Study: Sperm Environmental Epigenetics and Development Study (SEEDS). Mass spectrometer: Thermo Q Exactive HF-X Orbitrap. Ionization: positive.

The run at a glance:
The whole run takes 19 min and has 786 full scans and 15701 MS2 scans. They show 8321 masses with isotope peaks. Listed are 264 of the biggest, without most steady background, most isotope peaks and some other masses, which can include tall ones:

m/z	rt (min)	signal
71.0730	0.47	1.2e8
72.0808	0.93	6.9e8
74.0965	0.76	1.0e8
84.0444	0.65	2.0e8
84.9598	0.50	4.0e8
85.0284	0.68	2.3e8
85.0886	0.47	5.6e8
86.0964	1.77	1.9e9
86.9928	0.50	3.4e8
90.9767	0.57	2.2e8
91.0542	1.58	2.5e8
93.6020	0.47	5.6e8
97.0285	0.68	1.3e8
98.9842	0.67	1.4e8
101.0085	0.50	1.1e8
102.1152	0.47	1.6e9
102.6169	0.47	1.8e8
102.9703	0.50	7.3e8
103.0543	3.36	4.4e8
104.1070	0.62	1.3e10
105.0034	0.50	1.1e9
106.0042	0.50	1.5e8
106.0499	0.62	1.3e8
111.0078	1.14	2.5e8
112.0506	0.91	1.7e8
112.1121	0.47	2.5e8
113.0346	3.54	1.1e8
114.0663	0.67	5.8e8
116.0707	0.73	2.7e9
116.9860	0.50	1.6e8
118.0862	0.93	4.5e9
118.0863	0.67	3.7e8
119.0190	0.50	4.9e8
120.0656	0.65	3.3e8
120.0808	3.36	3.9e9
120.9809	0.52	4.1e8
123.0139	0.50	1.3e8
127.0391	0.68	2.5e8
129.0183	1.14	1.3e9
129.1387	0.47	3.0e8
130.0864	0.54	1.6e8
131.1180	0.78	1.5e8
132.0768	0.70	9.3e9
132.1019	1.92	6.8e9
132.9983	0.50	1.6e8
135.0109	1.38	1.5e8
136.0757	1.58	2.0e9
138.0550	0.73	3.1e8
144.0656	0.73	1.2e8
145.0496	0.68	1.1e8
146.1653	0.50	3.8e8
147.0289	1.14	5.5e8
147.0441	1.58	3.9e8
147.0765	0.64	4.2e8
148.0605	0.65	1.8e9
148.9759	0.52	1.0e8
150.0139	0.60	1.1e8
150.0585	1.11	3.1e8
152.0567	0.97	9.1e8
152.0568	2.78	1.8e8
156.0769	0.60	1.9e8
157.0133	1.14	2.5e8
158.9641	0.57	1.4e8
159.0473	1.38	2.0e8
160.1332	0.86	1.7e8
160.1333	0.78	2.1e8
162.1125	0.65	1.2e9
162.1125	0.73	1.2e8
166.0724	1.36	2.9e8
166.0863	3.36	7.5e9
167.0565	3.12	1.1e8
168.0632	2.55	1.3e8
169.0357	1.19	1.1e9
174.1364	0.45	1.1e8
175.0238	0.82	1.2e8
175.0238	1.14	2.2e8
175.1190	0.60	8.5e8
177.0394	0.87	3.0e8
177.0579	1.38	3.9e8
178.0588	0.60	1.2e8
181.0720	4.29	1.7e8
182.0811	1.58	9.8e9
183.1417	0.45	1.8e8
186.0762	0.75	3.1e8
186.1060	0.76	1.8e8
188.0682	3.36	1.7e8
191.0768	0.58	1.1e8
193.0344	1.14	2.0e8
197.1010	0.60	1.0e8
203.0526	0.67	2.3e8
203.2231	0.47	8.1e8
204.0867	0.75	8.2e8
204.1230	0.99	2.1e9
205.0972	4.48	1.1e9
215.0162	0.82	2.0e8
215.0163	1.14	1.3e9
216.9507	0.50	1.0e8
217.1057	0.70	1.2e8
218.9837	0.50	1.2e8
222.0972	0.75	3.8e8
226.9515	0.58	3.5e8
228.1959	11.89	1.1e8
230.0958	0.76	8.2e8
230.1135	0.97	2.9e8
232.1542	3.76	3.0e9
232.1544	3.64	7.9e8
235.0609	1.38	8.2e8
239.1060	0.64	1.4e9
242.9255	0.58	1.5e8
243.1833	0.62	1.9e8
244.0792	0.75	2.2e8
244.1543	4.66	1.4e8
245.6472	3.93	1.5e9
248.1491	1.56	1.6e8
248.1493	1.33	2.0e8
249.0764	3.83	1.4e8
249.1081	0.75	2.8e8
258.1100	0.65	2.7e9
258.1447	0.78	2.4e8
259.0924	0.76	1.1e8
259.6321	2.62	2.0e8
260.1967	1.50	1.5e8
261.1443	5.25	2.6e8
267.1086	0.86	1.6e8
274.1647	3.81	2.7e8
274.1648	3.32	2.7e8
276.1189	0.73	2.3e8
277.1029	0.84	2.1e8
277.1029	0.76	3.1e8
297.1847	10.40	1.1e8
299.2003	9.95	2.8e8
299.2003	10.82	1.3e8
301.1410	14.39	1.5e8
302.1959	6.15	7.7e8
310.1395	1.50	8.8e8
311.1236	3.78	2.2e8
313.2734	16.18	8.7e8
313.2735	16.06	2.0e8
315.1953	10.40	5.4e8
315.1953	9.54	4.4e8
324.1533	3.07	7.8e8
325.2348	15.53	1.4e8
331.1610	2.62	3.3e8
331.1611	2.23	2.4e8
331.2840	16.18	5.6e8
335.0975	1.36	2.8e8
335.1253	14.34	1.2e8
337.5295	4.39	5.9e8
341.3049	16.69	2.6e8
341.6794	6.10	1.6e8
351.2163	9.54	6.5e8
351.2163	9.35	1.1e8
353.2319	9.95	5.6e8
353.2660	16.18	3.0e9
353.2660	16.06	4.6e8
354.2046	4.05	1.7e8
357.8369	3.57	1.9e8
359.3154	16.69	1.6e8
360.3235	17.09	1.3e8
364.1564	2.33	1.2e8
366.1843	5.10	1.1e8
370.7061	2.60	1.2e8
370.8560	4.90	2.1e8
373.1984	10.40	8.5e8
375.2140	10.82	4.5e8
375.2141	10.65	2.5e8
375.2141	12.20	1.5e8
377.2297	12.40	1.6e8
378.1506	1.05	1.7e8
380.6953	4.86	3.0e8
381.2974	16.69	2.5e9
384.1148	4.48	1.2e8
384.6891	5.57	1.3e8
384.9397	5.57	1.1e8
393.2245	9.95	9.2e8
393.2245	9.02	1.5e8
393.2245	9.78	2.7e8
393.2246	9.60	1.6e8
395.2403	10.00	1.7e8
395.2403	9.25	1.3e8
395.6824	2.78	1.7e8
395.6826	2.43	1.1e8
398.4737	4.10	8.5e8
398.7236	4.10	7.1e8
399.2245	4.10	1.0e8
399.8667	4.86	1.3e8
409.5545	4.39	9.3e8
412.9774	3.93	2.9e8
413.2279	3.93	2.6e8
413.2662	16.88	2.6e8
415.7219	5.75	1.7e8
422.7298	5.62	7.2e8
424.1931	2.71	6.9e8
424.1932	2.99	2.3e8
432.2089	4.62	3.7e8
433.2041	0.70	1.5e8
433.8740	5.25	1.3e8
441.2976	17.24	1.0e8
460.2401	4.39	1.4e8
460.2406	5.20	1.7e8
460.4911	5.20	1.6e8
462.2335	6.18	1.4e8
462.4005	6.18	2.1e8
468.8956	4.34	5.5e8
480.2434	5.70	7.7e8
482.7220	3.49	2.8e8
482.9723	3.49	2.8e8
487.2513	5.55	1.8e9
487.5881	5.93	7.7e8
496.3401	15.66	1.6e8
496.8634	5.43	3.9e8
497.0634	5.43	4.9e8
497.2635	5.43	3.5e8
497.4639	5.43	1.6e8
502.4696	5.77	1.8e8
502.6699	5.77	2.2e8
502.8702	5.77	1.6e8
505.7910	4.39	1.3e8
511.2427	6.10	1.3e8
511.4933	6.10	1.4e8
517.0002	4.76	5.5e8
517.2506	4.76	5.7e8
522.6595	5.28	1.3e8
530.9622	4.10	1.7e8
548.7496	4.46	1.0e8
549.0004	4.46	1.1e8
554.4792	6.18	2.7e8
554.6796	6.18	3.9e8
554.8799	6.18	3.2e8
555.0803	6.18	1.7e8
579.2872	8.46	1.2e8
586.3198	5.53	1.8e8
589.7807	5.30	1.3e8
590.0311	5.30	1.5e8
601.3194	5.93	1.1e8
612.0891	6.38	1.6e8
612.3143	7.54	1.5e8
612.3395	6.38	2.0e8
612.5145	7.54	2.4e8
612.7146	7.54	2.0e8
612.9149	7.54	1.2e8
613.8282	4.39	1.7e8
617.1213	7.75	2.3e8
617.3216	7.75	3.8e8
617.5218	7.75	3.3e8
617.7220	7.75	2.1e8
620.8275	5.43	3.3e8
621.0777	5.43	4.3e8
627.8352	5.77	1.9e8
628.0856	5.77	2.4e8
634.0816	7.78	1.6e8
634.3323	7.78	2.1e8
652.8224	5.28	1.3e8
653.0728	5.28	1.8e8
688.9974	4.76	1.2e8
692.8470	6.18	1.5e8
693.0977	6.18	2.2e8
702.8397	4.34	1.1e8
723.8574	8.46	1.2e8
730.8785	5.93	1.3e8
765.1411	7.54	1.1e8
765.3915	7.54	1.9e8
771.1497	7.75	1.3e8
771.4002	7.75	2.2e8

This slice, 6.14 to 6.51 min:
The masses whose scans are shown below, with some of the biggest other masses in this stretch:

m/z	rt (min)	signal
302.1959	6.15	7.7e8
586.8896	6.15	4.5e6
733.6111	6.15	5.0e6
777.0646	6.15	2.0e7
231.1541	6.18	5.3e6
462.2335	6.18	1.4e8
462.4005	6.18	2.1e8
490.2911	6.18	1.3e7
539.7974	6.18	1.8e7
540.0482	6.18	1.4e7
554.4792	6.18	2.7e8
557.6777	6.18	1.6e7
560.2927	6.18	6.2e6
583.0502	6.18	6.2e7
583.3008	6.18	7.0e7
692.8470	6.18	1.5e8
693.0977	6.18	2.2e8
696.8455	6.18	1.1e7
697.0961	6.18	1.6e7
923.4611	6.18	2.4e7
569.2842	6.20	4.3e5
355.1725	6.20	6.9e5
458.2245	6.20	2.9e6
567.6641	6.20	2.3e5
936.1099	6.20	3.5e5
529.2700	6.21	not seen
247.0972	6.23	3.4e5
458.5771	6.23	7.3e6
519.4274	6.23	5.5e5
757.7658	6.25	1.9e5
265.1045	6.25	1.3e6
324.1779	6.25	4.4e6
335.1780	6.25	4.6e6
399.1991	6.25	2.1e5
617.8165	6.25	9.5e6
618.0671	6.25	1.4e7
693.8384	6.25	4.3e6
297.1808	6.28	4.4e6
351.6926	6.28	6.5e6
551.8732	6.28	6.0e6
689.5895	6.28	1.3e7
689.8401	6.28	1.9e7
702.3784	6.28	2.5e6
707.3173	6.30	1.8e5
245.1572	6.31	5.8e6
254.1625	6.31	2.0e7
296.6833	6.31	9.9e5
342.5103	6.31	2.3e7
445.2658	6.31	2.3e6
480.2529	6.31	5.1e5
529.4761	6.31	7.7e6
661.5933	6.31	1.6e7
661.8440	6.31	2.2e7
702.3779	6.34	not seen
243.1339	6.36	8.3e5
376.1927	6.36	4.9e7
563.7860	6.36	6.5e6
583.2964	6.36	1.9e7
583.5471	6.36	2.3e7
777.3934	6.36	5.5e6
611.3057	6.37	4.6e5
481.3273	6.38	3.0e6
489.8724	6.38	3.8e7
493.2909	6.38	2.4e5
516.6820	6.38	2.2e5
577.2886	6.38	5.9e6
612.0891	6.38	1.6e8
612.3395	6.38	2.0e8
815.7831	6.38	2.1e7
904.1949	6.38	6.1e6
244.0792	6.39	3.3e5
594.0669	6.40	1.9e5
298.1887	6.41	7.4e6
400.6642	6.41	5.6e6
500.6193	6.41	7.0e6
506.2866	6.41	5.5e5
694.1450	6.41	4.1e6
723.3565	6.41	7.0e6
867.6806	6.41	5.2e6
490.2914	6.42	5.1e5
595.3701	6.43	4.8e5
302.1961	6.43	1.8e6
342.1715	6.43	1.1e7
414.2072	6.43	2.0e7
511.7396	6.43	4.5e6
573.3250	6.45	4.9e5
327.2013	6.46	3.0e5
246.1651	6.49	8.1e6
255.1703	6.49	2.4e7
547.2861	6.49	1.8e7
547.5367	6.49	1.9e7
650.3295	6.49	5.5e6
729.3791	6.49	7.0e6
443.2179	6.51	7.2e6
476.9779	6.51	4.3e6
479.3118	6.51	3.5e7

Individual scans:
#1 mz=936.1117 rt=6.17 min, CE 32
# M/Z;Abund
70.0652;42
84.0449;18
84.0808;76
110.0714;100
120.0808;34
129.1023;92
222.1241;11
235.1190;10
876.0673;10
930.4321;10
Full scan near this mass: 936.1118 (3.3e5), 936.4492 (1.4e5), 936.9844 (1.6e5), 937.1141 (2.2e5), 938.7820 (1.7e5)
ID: Fragments with one fitting formula: 129.1023 C6H13N2O+, 120.0808 C8H10N+, 110.0714 C5H8N3+, 84.0808 C5H10N+, 84.0449 C4H6NO+, 70.0652 C4H8N+. Possible markers: 120.0808 (phenylalanine immonium), 110.0714 (histidine immonium), 84.0808 (lysine or pipecolate immonium). Formula: undetermined. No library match.

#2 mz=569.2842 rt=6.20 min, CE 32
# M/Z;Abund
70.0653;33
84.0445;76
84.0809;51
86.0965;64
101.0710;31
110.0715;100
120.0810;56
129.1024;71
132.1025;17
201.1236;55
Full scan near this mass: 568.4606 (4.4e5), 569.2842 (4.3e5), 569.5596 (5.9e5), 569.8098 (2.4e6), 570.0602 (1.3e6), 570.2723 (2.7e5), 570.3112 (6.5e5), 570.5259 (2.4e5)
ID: Fragments with one fitting formula: 132.1025 C6H14NO2+, 129.1024 C6H13N2O+, 120.0810 C8H10N+, 110.0715 C5H8N3+, 101.0710 C4H9N2O+, 86.0965 C5H12N+, 84.0809 C5H10N+, 84.0445 C4H6NO+, 70.0653 C4H8N+. Possible markers: 120.0810 (phenylalanine immonium), 110.0715 (histidine immonium), 86.0965 (leucine or isoleucine immonium). Formula: undetermined. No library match. The spectrum may be mixed.

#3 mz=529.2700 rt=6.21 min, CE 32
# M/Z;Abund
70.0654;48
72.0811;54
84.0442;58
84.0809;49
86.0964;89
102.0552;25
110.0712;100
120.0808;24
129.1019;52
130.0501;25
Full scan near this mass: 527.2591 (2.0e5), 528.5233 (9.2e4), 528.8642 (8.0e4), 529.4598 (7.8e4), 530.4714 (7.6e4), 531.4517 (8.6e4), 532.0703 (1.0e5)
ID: Fragments with one fitting formula: 130.0501 C5H8NO3+, 120.0808 C8H10N+, 110.0712 C5H8N3+, 102.0552 C4H8NO2+, 86.0964 C5H12N+, 84.0809 C5H10N+, 84.0442 C4H6NO+, 72.0811 C4H10N+, 70.0654 C4H8N+. Possible markers: 120.0808 (phenylalanine immonium), 110.0712 (histidine immonium), 86.0964 (leucine or isoleucine immonium). Formula: undetermined. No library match.

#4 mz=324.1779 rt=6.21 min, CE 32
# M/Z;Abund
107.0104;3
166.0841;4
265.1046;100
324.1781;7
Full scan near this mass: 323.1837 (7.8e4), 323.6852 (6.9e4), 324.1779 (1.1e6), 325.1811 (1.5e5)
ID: Probably CAR 8:1;O, C15H27NO5, as [M+Na]+. (p = 0.79).
Peak formulas, by exact mass: 324.1781 C15H27NNaO5+ (precursor) | 265.1046 C12H18NaO5+ (loss of C3H9N)

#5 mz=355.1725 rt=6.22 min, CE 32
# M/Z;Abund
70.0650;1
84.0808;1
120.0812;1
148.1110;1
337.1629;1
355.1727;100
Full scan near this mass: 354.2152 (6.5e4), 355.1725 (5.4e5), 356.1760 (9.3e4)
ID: Formula C14H22N6O5 ([M+H]+), rings plus double bonds: 7. No structure assigned.
Peak formulas, by exact mass: 355.1727 C14H23N6O5+ (precursor) | 337.1629 C14H21N6O4+ (loss of H2O) | 120.0812 C8H10N+ | 84.0808 C5H10N+ | 70.0650 C4H8N+

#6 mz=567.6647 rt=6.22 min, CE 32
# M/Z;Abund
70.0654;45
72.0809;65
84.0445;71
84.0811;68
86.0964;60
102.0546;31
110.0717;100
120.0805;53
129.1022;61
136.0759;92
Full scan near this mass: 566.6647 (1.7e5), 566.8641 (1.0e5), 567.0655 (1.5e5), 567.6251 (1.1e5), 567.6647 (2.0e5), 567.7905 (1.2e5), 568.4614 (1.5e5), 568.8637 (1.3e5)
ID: Fragments with one fitting formula: 136.0759 C8H10NO+, 129.1022 C6H13N2O+, 120.0805 C8H10N+, 110.0717 C5H8N3+, 102.0546 C4H8NO2+, 86.0964 C5H12N+, 84.0811 C5H10N+, 84.0445 C4H6NO+, 72.0809 C4H10N+, 70.0654 C4H8N+. Possible markers: 136.0759 (tyrosine immonium), 120.0805 (phenylalanine immonium), 110.0717 (histidine immonium). Formula: undetermined. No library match. The spectrum may be mixed.

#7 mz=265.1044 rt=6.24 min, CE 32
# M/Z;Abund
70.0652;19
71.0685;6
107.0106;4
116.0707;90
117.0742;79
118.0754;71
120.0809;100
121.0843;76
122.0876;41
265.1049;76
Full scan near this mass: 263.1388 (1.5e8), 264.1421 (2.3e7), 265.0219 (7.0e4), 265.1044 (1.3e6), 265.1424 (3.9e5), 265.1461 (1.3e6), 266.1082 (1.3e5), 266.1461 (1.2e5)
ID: Appears at about the same time as scan 4, which has this ion among its fragments, so it may be a piece formed before the scan. Going by this scan only: Fragments with one fitting formula: 120.0809 C8H10N+, 116.0707 C5H10NO2+, 70.0652 C4H8N+. Possible markers: 120.0809 (phenylalanine immonium), 70.0652 (proline immonium). Formula: undetermined. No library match. The spectrum may be mixed.

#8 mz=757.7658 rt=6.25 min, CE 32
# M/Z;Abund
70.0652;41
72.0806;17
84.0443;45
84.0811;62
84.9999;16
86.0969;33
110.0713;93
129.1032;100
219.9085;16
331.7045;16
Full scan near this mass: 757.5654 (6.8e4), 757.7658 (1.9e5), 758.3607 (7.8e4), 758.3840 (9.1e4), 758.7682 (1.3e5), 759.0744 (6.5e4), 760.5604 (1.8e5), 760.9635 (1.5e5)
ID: Fragments with one fitting formula: 110.0713 C5H8N3+, 86.0969 C5H12N+, 84.0811 C5H10N+, 84.0443 C4H6NO+, 72.0806 C4H10N+, 70.0652 C4H8N+. Possible markers: 110.0713 (histidine immonium), 86.0969 (leucine or isoleucine immonium), 84.0811 (lysine or pipecolate immonium). Formula: undetermined. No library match. The spectrum may be mixed.

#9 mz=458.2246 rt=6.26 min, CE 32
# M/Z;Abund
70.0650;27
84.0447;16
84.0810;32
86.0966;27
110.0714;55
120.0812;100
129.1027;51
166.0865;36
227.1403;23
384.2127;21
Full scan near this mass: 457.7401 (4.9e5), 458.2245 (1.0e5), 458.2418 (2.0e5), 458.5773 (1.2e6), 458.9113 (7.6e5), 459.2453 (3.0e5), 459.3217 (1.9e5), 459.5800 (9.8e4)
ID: C19H32N5O8+; most likely C19H31N5O8 as [M+H]+. No structure assigned. A better scan would help confirm this. (p = 0.75) The spectrum may be mixed.
Peak formulas, by exact mass: 384.2127 C18H30N3O6+ (loss of CH2N2O2) | 166.0865 C9H12NO2+ | 129.1027 C6H13N2O+ | 120.0812 C8H10N+ | 110.0714 C5H8N3+ | 86.0966 C5H12N+ | 84.0810 C5H10N+ | 84.0447 C4H6NO+ | 70.0650 C4H8N+

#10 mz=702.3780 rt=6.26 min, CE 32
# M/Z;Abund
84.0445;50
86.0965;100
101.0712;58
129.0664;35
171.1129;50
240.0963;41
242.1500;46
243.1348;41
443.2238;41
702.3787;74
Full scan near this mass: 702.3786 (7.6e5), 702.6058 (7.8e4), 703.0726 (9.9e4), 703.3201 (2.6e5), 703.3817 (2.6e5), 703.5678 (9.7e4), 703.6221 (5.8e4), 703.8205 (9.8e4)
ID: C29H52N9O11+; most likely C29H51N9O11 as [M+H]+. No structure assigned. (p = 0.98). Class: Polypeptides.
Peak formulas, by exact mass: 702.3787 C29H52N9O11+ (precursor) | 242.1500 C11H20N3O3+ | 171.1129 C8H15N2O2+ | 129.0664 C5H9N2O2+ | 101.0712 C4H9N2O+ | 86.0965 C5H12N+ | 84.0445 C4H6NO+

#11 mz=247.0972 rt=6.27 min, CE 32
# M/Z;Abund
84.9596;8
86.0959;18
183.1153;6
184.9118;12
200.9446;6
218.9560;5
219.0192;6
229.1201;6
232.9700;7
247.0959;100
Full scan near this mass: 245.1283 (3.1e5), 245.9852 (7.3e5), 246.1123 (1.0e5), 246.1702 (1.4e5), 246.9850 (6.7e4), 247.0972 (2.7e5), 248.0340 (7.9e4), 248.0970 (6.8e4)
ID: Formula: undetermined. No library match.

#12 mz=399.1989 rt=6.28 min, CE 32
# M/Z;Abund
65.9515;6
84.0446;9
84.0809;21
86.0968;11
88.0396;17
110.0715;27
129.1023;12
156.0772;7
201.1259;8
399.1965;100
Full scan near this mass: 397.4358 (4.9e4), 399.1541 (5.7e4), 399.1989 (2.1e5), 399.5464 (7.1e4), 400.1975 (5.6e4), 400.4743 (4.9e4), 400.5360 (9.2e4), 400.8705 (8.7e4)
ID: Fragments with one fitting formula: 156.0772 C6H10N3O2+, 129.1023 C6H13N2O+, 110.0715 C5H8N3+, 88.0396 C3H6NO2+, 86.0968 C5H12N+, 84.0809 C5H10N+, 84.0446 C4H6NO+. Possible markers: 110.0715 (histidine immonium), 86.0968 (leucine or isoleucine immonium), 84.0809 (lysine or pipecolate immonium). Candidate ion formulas, none certain: C16H27N6O6+, score 0.39. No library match.

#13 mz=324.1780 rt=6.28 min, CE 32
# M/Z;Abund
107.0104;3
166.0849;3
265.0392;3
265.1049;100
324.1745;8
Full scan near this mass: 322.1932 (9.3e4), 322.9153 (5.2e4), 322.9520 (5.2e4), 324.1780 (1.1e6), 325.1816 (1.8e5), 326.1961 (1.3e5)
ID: Probably CAR 8:1;O, C15H27NO5, as [M+Na]+. (p = 0.78).
Peak formulas, by exact mass: 324.1745 C15H27NNaO5+ (precursor) | 265.1049 C12H18NaO5+ (loss of C3H9N)

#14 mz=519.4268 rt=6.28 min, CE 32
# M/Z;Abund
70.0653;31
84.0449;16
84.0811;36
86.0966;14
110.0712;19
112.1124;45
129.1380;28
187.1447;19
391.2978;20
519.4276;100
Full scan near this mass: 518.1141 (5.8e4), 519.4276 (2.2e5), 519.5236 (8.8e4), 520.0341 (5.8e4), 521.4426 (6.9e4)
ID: Fragments with one fitting formula: 112.1124 C7H14N+, 110.0712 C5H8N3+, 86.0966 C5H12N+, 84.0811 C5H10N+, 84.0449 C4H6NO+, 70.0653 C4H8N+. Possible markers: 110.0712 (histidine immonium), 86.0966 (leucine or isoleucine immonium), 84.0811 (lysine or pipecolate immonium). Candidate ion formulas, none certain: C30H55N4O3+, score 0.17. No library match.

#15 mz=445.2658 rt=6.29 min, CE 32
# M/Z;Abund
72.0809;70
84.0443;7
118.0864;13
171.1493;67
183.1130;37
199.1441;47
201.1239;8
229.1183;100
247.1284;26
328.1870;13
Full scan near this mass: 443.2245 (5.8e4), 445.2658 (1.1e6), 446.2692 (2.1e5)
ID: C20H37N4O7+; most likely C20H36N4O7 as [M+H]+. No structure assigned. (p = 1.00).
Chance of each structure for C20H36N4O7 [M+H]+: 19% CC(C)C(N)C(=O)NC(C(=O)NC(CCC(=O)O)C(=O)NC(C(=O)O)C(C)C)C(C)C (in silico) | 81% not listed
Peak formulas, by exact mass: 328.1870 C15H26N3O5+ (loss of C5H11NO2) | 247.1284 C10H19N2O5+ (loss of C10H18N2O2) | 229.1183 C10H17N2O4+ | 201.1239 C9H17N2O3+ | 199.1441 C10H19N2O2+ | 183.1130 C9H15N2O2+ | 171.1493 C9H19N2O+ | 118.0864 C5H12NO2+ | 84.0443 C4H6NO+ | 72.0809 C4H10N+

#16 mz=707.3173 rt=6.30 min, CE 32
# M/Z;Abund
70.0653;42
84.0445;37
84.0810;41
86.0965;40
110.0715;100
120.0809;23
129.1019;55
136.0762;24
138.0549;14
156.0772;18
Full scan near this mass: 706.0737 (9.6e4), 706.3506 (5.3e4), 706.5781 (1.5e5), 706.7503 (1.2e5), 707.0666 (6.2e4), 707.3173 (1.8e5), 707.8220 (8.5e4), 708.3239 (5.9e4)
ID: Fragments with one fitting formula: 156.0772 C6H10N3O2+, 138.0549 C7H8NO2+, 136.0762 C8H10NO+, 120.0809 C8H10N+, 110.0715 C5H8N3+, 86.0965 C5H12N+, 84.0810 C5H10N+, 84.0445 C4H6NO+, 70.0653 C4H8N+. Possible markers: 136.0762 (tyrosine immonium), 120.0809 (phenylalanine immonium), 110.0715 (histidine immonium). Formula: undetermined. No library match. The spectrum may be mixed.

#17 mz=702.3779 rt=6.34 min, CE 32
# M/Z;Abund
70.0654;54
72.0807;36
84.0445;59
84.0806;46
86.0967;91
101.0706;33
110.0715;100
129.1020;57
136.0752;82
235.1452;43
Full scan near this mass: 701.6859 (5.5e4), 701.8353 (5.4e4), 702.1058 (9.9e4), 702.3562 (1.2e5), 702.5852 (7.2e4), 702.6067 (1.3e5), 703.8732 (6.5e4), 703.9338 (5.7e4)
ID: C29H52N9O11+; most likely C29H51N9O11 as [M+H]+. No structure assigned. A better scan would help confirm this. (p = 0.81).
Peak formulas, by exact mass: 235.1452 C13H19N2O2+ | 136.0752 C8H10NO+ | 129.1020 C6H13N2O+ | 110.0715 C5H8N3+ | 101.0706 C4H9N2O+ | 86.0967 C5H12N+ | 84.0806 C5H10N+ | 84.0445 C4H6NO+ | 72.0807 C4H10N+ | 70.0654 C4H8N+

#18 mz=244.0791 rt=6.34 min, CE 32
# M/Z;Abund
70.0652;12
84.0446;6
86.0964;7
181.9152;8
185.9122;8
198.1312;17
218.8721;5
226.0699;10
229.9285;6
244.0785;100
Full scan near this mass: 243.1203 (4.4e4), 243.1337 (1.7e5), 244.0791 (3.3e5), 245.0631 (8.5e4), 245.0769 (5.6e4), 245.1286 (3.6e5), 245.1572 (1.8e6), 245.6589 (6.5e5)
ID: Ion formula C8H15NNaO6+; adduct and structure open. A better scan would help confirm this.

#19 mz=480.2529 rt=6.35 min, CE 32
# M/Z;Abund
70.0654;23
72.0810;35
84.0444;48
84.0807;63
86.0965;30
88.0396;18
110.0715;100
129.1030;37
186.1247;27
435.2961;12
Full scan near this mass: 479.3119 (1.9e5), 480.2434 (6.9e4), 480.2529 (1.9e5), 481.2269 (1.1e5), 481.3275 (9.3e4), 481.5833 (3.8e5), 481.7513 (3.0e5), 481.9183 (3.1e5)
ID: Fragments with one fitting formula: 129.1030 C6H13N2O+, 110.0715 C5H8N3+, 88.0396 C3H6NO2+, 86.0965 C5H12N+, 84.0807 C5H10N+, 84.0444 C4H6NO+, 72.0810 C4H10N+, 70.0654 C4H8N+. Possible markers: 110.0715 (histidine immonium), 86.0965 (leucine or isoleucine immonium), 84.0807 (lysine or pipecolate immonium). Candidate ion formulas, none certain: C24H38N3O5S+, score 0.24. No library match.

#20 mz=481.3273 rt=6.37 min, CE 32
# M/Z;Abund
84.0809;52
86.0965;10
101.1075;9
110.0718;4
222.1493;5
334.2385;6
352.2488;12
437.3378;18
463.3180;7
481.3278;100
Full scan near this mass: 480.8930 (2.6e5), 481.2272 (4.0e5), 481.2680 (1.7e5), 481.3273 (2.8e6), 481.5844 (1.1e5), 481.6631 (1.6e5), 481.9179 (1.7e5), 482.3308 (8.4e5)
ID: Tentative composition C26H45N2O6+. (p = 0.81).
Peak formulas, by exact mass: 481.3278 C26H45N2O6+ (precursor) | 463.3180 C26H43N2O5+ (loss of H2O) | 437.3378 C25H45N2O4+ (loss of CO2) | 352.2488 C20H34NO4+ (loss of C6H11NO2) | 334.2385 C20H32NO3+ (loss of C6H13NO3) | 222.1493 C13H20NO2+ | 101.1075 C5H13N2+ | 86.0965 C5H12N+ | 84.0809 C5H10N+

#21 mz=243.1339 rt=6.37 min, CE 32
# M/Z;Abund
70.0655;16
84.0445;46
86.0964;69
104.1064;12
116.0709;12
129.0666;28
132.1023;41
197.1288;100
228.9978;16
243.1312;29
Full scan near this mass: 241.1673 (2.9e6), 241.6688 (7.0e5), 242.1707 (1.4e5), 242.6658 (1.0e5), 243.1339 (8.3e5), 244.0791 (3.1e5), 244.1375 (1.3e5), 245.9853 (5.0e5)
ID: C11H19N2O4+; most likely C11H18N2O4 as [M+H]+. No structure assigned. (p = 0.79).
Chance of each structure for C11H18N2O4 [M+H]+: 5% 3-(5-butan-2-yl-3,6-dioxopiperazin-2-yl)propanoic acid, CCC(C)C1NC(=O)C(CCC(=O)O)NC1=O | 5% PyroglutamylIsoleucine, CCC(C)C(NC(=O)C1CCC(=O)N1)C(=O)O | 5% Pyroglutamylleucine, CC(C)CC(NC(=O)C1CCC(=O)N1)C(=O)O | 85% not listed
Peak formulas, by exact mass: 243.1312 C11H19N2O4+ (precursor) | 197.1288 C10H17N2O2+ (loss of CH2O2) | 132.1023 C6H14NO2+ (loss of C5H5NO2) | 129.0666 C5H9N2O2+ (loss of C6H10O2) | 116.0709 C5H10NO2+ (loss of C6H9NO2) | 104.1064 C5H14NO+ (loss of C6H5NO3) | 86.0964 C5H12N+ (loss of C6H7NO4) | 84.0445 C4H6NO+ (loss of C7H13NO3) | 70.0655 C4H8N+ (loss of C7H11NO4)

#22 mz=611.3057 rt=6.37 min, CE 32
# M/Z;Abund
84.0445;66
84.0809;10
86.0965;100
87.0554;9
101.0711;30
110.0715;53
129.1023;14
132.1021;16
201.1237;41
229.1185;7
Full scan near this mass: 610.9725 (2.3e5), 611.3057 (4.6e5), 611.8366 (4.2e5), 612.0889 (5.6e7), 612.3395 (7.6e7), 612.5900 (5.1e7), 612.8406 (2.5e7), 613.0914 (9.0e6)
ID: Fragments with one fitting formula: 132.1021 C6H14NO2+, 129.1023 C6H13N2O+, 110.0715 C5H8N3+, 101.0711 C4H9N2O+, 87.0554 C3H7N2O+, 86.0965 C5H12N+, 84.0809 C5H10N+, 84.0445 C4H6NO+. Possible markers: 110.0715 (histidine immonium), 86.0965 (leucine or isoleucine immonium), 84.0445 (glutamate or glutamine fragment). Formula: undetermined. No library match. The spectrum may be mixed.

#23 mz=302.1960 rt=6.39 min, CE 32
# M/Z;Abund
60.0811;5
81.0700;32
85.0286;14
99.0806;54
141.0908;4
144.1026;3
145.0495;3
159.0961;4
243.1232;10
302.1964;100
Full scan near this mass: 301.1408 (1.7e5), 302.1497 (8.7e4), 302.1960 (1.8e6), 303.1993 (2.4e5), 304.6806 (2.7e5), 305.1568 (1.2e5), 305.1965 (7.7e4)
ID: Ion formula C15H28NO5+; adduct and structure open. (p = 1.00).
Peak formulas, by exact mass: 302.1964 C15H28NO5+ (precursor) | 243.1232 C12H19O5+ (loss of C3H9N) | 145.0495 C6H9O4+ (loss of C9H19NO) | 144.1026 C7H14NO2+ (loss of C8H14O3) | 141.0908 C8H13O2+ (loss of C7H15NO3) | 99.0806 C6H11O+ | 85.0286 C4H5O2+ | 81.0700 C6H9+ | 60.0811 C3H10N+

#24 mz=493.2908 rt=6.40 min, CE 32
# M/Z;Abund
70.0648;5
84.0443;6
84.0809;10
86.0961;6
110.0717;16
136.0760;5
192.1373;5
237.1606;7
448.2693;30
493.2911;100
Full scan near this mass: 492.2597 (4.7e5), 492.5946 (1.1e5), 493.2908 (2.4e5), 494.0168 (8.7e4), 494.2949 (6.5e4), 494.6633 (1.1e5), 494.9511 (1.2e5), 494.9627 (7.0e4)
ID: Precursor loses CH3NO to 448.2693. Fragments with one fitting formula: 136.0760 C8H10NO+, 110.0717 C5H8N3+, 86.0961 C5H12N+, 84.0809 C5H10N+, 84.0443 C4H6NO+, 70.0648 C4H8N+. Possible markers: 136.0760 (tyrosine immonium), 110.0717 (histidine immonium), 86.0961 (leucine or isoleucine immonium). Formula: undetermined. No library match.

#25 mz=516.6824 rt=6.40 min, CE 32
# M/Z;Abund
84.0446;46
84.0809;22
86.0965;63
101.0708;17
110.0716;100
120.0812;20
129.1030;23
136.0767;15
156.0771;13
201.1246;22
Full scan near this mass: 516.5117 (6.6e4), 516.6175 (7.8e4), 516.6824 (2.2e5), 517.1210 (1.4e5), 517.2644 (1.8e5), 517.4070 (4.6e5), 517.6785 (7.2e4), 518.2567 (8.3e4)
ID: Fragments with one fitting formula: 156.0771 C6H10N3O2+, 120.0812 C8H10N+, 110.0716 C5H8N3+, 101.0708 C4H9N2O+, 86.0965 C5H12N+, 84.0809 C5H10N+, 84.0446 C4H6NO+. Possible markers: 120.0812 (phenylalanine immonium), 110.0716 (histidine immonium), 86.0965 (leucine or isoleucine immonium). Formula: undetermined. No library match. The spectrum may be mixed.

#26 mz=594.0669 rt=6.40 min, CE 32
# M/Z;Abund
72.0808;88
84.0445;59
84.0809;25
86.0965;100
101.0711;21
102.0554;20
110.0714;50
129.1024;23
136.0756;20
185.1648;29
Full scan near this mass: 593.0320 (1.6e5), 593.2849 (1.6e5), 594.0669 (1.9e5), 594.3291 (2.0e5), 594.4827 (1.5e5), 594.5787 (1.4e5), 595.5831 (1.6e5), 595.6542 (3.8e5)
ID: Fragments with one fitting formula: 136.0756 C8H10NO+, 129.1024 C6H13N2O+, 110.0714 C5H8N3+, 102.0554 C4H8NO2+, 101.0711 C4H9N2O+, 86.0965 C5H12N+, 84.0809 C5H10N+, 84.0445 C4H6NO+, 72.0808 C4H10N+. Possible markers: 136.0756 (tyrosine immonium), 110.0714 (histidine immonium), 86.0965 (leucine or isoleucine immonium). Formula: undetermined. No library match. The spectrum may be mixed.

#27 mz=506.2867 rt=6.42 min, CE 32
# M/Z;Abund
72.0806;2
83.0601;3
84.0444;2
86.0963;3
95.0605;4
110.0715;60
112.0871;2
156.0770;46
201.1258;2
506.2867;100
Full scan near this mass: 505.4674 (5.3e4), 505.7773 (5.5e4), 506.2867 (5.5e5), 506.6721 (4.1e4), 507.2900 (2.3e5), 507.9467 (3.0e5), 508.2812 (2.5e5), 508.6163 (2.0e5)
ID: Ion formula C26H40N3O7+; adduct and structure open. (p = 0.99).
Peak formulas, by exact mass: 506.2867 C26H40N3O7+ (precursor) | 156.0770 C6H10N3O2+ | 110.0715 C5H8N3+ | 95.0605 C5H7N2+ | 86.0963 C5H12N+ | 83.0601 C4H7N2+

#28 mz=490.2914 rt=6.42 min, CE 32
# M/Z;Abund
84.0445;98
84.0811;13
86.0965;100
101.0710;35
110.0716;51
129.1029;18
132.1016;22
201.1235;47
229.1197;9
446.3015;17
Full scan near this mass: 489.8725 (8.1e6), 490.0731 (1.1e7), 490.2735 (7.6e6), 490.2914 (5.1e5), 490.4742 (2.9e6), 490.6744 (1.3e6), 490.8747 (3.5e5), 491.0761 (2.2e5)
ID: Ion formula C26H40N3O6+; adduct and structure open. Possibly formed in the source. (p = 0.97).
Peak formulas, by exact mass: 446.3015 C25H40N3O4+ (loss of CO2) | 201.1235 C9H17N2O3+ | 132.1016 C6H14NO2+ | 129.1029 C6H13N2O+ | 110.0716 C5H8N3+ | 101.0710 C4H9N2O+ | 86.0965 C5H12N+ | 84.0811 C5H10N+ | 84.0445 C4H6NO+

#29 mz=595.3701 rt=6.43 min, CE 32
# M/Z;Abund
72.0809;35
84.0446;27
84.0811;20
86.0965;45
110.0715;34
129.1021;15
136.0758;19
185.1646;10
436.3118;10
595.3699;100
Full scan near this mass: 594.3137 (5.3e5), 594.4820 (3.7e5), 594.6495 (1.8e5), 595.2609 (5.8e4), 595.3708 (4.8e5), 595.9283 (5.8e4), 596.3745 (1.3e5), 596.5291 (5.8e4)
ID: C30H51N4O8+ fits the precursor's mass; [M+H]+ of C30H50N4O8. Structure not assigned.
Peak formulas, by exact mass: 595.3699 C30H51N4O8+ (precursor) | 185.1646 C10H21N2O+ | 136.0758 C8H10NO+ | 129.1021 C6H13N2O+ | 110.0715 C5H8N3+ | 86.0965 C5H12N+ | 84.0811 C5H10N+ | 84.0446 C4H6NO+ | 72.0809 C4H10N+

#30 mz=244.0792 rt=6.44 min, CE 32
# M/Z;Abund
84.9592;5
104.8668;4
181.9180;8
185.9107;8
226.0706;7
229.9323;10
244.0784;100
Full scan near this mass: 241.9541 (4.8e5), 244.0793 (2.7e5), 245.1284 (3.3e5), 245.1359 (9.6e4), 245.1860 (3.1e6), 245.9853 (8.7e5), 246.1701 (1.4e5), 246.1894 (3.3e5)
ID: Tentative composition C8H15NNaO6+. A better scan would help confirm this.

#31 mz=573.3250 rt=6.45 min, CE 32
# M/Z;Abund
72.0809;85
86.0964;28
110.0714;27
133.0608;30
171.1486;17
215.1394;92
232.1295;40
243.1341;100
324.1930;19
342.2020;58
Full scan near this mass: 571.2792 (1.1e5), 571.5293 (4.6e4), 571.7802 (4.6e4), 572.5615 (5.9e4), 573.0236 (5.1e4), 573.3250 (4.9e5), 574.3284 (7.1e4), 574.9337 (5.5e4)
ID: C25H45N6O9+; most likely C25H44N6O9 as [M+H]+. No structure assigned. (p = 1.00).
Chance of each structure for C25H44N6O9 [M+H]+: 15% CC(C)CC(NC(=O)C(N)CCC(=O)O)C(=O)NC(C(=O)NC(C(=O)NC(CC(N)=O)C(=O)O)C(C)C)C(C)C (in silico) | 85% not listed
Peak formulas, by exact mass: 342.2020 C16H28N3O5+ | 324.1930 C16H26N3O4+ | 243.1341 C11H19N2O4+ | 232.1295 C9H18N3O4+ | 215.1394 C10H19N2O3+ | 171.1486 C9H19N2O+ | 133.0608 C4H9N2O3+ | 110.0714 C5H8N3+ | 86.0964 C5H12N+ | 72.0809 C4H10N+

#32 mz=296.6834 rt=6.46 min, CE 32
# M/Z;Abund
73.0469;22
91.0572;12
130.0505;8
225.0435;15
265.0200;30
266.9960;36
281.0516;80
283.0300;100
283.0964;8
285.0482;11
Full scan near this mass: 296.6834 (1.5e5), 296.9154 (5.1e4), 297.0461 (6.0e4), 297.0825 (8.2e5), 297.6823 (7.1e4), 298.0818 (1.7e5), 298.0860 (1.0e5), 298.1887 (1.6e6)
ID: Formula: undetermined. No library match. The spectrum may be mixed.

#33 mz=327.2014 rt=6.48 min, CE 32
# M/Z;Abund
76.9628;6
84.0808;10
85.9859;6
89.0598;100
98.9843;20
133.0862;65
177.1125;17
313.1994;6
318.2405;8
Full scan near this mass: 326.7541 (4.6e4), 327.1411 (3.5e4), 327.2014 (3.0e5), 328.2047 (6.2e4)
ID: [M+H]+ of C14H30O8: heptaethylene glycol, OCCOCCOCCOCCOCCOCCOCCO. (p = 0.95). Class: Organooxygen compounds.
Chance of each structure for C14H30O8 [M+H]+: 95% heptaethylene glycol, OCCOCCOCCOCCOCCOCCOCCO | 5% not listed
Peak formulas, by exact mass: 177.1125 C8H17O4+ (*CCOCCOCCOCCO) | 133.0862 C6H13O3+ (*CCOCCOCCO) | 89.0598 C4H9O2+ (*CCOCCO)

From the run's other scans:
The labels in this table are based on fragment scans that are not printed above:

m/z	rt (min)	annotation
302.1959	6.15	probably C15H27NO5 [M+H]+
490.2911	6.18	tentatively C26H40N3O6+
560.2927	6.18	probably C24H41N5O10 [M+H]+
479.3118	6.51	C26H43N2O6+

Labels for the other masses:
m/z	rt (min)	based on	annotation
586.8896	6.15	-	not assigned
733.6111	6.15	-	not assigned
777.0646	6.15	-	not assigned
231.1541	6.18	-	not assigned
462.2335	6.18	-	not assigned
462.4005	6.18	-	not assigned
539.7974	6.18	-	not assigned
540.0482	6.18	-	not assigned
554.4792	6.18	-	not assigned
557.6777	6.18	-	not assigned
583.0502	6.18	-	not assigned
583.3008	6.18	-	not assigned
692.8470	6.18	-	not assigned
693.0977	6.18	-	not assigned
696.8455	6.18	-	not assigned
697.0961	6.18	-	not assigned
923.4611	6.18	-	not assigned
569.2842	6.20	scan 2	not assigned
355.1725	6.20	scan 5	probably C14H22N6O5 [M+H]+
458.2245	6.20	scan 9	probably C19H31N5O8 [M+H]+ (the spectrum may be mixed)
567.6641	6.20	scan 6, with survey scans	probably an isotope peak of 565.6634
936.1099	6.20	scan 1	not assigned
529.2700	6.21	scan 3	not assigned
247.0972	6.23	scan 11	not assigned
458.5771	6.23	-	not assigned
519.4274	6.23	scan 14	not assigned
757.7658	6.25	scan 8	not assigned
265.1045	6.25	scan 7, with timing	probably an in-source fragment of the molecule that gives 324.1779 (likely CAR 8:1;O)
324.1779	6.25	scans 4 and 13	likely CAR 8:1;O, C15H27NO5 [M+Na]+
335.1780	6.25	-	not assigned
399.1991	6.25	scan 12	not assigned
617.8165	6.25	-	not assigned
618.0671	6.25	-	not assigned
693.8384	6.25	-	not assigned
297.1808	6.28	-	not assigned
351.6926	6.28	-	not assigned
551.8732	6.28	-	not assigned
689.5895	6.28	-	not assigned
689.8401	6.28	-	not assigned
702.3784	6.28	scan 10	probably C29H51N9O11 [M+H]+
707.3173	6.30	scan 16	not assigned
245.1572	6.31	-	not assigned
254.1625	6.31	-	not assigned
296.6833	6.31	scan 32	not assigned
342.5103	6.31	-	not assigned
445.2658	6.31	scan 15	probably C20H36N4O7 [M+H]+
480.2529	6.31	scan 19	not assigned
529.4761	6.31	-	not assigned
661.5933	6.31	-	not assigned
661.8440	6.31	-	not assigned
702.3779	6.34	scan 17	probably C29H51N9O11 [M+H]+ (not in the survey scan, so doubtful)
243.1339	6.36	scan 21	probably C11H18N2O4 [M+H]+
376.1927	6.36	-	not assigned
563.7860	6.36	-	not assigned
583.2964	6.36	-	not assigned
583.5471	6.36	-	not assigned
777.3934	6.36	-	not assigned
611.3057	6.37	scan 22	not assigned
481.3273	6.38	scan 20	tentatively C26H45N2O6+
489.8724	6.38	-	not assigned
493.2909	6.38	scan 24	not assigned
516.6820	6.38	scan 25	not assigned
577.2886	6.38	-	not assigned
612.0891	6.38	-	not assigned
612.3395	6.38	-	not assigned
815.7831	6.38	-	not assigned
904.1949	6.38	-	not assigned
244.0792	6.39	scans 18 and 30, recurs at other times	probably C8H15NNaO6+ (perhaps background, or a peak's tail)
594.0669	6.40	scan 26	not assigned
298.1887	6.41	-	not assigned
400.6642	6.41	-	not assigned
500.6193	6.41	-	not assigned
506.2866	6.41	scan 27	C26H40N3O7+
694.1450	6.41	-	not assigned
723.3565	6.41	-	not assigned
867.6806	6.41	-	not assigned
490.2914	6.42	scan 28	probably C26H40N3O6+
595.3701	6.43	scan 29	probably C30H50N4O8 [M+H]+
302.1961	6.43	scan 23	C15H28NO5+
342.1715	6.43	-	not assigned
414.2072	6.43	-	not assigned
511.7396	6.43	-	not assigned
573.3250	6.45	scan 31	probably C25H44N6O9 [M+H]+
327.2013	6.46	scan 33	heptaethylene glycol, C14H30O8 [M+H]+, usually a lab contaminant
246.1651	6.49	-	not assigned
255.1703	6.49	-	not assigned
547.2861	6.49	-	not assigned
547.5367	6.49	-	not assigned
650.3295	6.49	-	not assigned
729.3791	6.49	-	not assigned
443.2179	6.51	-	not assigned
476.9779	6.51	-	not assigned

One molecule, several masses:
- At 6.25 min, 2 masses probably come from one molecule, likely CAR 8:1;O (C15H27NO5): 324.1779 [M+Na]+ and 265.1045 fragment.